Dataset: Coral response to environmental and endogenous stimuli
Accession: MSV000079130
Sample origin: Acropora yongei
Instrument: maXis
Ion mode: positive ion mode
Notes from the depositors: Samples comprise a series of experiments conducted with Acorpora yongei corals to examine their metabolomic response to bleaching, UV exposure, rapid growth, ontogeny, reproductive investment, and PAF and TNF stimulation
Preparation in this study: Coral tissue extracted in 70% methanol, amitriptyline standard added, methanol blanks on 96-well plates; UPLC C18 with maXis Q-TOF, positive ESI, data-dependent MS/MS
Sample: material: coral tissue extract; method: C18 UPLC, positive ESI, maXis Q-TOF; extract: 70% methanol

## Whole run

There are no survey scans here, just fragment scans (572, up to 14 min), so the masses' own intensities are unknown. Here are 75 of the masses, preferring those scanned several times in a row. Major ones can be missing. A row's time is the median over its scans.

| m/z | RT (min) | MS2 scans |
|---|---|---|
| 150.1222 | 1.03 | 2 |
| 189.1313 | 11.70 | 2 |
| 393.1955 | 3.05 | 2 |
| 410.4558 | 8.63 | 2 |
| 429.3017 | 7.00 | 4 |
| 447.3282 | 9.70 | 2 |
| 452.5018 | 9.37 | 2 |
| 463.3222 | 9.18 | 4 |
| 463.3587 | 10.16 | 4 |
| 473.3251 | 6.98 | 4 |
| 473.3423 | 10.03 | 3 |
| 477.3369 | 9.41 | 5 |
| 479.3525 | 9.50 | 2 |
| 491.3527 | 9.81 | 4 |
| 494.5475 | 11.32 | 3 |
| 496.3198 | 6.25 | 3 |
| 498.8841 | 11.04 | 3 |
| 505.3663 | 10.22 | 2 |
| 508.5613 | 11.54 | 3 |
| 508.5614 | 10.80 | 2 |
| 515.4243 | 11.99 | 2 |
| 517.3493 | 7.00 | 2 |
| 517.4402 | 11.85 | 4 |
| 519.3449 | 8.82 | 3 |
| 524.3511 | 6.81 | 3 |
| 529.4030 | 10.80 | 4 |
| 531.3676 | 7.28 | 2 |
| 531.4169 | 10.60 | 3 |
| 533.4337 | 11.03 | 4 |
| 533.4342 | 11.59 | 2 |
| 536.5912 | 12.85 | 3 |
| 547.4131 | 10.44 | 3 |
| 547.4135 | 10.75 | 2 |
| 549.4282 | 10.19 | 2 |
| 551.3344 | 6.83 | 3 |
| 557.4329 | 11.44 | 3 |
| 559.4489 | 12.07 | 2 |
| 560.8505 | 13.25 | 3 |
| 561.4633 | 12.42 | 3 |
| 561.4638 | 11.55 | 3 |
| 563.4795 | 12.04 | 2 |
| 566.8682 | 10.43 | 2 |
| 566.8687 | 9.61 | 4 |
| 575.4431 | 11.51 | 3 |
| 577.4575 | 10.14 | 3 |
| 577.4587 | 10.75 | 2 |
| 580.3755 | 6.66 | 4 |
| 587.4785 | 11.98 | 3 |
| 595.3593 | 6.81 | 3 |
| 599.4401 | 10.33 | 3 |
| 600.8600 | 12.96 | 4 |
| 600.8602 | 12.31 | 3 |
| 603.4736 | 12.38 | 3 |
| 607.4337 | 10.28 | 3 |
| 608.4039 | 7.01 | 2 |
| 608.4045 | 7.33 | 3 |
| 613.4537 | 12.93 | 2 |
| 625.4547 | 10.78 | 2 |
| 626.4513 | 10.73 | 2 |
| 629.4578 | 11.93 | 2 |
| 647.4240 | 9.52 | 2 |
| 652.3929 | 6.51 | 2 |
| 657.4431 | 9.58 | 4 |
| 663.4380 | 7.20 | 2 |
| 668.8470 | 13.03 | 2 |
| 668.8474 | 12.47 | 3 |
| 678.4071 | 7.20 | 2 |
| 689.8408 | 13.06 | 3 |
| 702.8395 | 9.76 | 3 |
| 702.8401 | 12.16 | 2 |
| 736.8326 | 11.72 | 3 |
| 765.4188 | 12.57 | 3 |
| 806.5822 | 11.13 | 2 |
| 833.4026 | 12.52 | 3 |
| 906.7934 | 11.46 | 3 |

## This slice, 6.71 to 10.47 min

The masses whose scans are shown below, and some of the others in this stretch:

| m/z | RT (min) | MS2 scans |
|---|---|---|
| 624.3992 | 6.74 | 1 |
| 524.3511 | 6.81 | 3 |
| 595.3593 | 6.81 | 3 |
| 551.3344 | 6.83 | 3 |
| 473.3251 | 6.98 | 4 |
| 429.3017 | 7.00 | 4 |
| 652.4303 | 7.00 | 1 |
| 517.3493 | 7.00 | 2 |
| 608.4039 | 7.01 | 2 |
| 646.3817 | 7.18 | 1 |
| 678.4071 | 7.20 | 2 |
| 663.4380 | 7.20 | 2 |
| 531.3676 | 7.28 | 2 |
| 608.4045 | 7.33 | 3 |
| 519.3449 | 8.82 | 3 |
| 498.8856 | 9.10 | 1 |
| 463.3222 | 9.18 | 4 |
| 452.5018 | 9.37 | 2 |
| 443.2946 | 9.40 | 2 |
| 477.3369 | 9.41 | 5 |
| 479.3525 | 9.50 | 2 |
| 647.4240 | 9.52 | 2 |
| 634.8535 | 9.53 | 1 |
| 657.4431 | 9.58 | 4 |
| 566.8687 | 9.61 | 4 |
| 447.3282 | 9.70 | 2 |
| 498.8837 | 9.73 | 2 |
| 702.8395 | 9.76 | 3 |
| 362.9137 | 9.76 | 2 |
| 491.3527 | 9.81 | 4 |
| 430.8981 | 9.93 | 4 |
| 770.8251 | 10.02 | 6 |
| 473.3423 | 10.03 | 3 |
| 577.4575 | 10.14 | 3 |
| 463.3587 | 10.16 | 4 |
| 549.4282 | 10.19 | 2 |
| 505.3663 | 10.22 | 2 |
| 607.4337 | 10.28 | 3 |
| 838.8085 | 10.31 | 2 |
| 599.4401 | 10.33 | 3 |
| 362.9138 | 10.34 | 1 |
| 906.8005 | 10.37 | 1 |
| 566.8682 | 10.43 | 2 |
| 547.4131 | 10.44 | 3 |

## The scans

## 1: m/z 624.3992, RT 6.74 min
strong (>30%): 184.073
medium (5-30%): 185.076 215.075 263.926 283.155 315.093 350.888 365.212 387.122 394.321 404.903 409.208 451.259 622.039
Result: Tentatively the lipid LPC 26:6 (C34H58NO7P, [M+H]+). This scan alone may not settle the call. Confidence 0.58.
Peak assignments: 184.073 = C5H15NO4P+ | 451.259 = C25H40O5P+

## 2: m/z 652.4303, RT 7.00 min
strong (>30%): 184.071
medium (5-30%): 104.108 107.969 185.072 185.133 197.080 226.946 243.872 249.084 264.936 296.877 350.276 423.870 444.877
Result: Tentative composition C36H63NO7P+. This scan alone may not settle the call.

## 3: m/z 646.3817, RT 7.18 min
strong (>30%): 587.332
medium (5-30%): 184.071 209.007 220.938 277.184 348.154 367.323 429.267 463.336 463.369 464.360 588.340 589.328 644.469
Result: Tentative composition C34H58NNaO7P+. This ion alone may not settle the call. Confidence 0.53.
Peak assignments: 589.328 = C31H51NaO7P+ loss of C3H7N

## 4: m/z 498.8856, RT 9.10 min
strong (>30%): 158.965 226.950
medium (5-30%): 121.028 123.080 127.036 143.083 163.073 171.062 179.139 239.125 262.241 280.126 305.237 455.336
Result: Reads as inorganic or metal-containing ion. This scan alone may not settle the call. Confidence 0.68.

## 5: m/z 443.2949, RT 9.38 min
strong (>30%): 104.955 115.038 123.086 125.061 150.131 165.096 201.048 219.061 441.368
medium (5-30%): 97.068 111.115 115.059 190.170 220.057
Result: Tentative composition C26H39N2O4+. This scan alone may not settle the call.

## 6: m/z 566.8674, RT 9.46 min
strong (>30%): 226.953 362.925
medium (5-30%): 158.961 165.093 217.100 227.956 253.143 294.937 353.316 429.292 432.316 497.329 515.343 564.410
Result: Reads as inorganic or metal-containing ion. This scan alone may not settle the call. Confidence 0.70.

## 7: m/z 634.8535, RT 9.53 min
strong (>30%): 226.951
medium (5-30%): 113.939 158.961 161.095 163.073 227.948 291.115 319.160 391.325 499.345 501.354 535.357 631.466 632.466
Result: Reads as inorganic or metal-containing ion. This scan alone may not settle the call. Confidence 0.73.

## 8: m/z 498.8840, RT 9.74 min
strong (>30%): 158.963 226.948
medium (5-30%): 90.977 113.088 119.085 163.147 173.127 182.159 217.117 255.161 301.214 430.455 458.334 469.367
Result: Reads as inorganic or metal-containing ion. This scan alone may not settle the call. Confidence 0.70.

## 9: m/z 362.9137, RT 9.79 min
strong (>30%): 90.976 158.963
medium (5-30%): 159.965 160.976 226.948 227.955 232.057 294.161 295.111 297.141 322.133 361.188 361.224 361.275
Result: Reads as inorganic or metal-containing ion. This scan alone may not settle the call. Confidence 0.58.

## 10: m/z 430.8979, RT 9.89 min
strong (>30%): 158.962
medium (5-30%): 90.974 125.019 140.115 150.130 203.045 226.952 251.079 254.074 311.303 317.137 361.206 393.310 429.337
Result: Reads as inorganic or metal-containing ion. This scan alone may not settle the call. Confidence 0.66.

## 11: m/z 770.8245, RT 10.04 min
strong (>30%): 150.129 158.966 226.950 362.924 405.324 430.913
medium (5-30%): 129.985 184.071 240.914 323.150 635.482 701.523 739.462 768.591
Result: Likely salt cluster ion: C8H13O23S2Na10+. This scan alone may not settle the call. Confidence 0.78.

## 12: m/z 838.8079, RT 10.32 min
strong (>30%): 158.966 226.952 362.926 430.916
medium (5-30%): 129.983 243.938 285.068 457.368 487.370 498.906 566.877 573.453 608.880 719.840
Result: Likely salt cluster ion: C9H11N2O25Na11K+. This scan alone may not settle the call. Confidence 0.67.

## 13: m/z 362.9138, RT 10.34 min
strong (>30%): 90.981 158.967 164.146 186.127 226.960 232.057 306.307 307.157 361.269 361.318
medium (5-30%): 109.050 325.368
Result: Reads as inorganic or metal-containing ion. This scan alone may not settle the call. Confidence 0.77.

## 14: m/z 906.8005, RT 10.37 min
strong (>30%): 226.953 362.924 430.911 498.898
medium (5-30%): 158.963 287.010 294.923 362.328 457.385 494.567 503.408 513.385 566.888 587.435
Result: Likely salt cluster ion: C10H15O27S2Na12+. This scan alone may not settle the call. Confidence 0.68.

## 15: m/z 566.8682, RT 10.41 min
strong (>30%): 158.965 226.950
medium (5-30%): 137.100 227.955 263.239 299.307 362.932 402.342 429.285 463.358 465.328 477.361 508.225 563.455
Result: Reads as inorganic or metal-containing ion. This scan alone may not settle the call. Confidence 0.69.

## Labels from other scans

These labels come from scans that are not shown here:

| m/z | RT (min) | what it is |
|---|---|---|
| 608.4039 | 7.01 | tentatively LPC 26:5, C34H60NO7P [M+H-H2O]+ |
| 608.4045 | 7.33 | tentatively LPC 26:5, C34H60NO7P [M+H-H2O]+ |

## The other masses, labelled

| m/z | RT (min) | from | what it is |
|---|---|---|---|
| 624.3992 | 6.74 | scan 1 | tentatively LPC 26:6, C34H58NO7P [M+H]+ |
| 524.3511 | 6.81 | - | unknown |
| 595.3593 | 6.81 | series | likely an ethoxylated polymer, one of a series with steps of C2H4O |
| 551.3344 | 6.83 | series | likely an ethoxylated polymer, one of a series with steps of C2H4O |
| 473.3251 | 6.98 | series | likely an ethoxylated polymer, one of a series with steps of C2H4O |
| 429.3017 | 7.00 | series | likely an ethoxylated polymer, one of a series with steps of C2H4O |
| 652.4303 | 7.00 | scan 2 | tentatively C36H63NO7P+ |
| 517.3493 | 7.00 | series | likely an ethoxylated polymer, one of a series with steps of C2H4O |
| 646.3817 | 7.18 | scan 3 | tentatively C34H58NNaO7P+ |
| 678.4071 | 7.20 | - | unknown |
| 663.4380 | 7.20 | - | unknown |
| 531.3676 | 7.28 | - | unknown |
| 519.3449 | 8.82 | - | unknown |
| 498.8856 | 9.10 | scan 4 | probably an inorganic or metal-containing ion |
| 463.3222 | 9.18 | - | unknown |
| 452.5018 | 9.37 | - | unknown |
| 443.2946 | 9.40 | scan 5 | tentatively C26H39N2O4+ |
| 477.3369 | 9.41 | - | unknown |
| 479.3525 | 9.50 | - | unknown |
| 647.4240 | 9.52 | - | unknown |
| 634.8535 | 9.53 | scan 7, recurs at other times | probably an inorganic or metal-containing ion (perhaps background, or a peak's tail) |
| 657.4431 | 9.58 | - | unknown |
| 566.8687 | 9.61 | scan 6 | probably an inorganic or metal-containing ion |
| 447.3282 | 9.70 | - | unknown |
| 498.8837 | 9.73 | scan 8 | probably an inorganic or metal-containing ion |
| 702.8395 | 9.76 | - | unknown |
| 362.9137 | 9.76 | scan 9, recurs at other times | probably an inorganic or metal-containing ion (perhaps background, or a peak's tail) |
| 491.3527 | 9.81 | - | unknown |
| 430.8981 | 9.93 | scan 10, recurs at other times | probably an inorganic or metal-containing ion (perhaps background, or a peak's tail) |
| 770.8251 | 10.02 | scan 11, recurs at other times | probably a salt cluster ion (perhaps background, or a peak's tail) |
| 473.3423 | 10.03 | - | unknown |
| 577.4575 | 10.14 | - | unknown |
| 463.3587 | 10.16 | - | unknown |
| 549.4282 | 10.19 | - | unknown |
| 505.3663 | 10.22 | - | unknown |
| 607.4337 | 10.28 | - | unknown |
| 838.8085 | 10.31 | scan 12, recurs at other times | probably a salt cluster ion (perhaps background, or a peak's tail) |
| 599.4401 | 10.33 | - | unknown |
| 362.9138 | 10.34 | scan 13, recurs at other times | probably an inorganic or metal-containing ion (perhaps background, or a peak's tail) |
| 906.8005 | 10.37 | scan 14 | probably a salt cluster ion |
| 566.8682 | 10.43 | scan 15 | probably an inorganic or metal-containing ion |
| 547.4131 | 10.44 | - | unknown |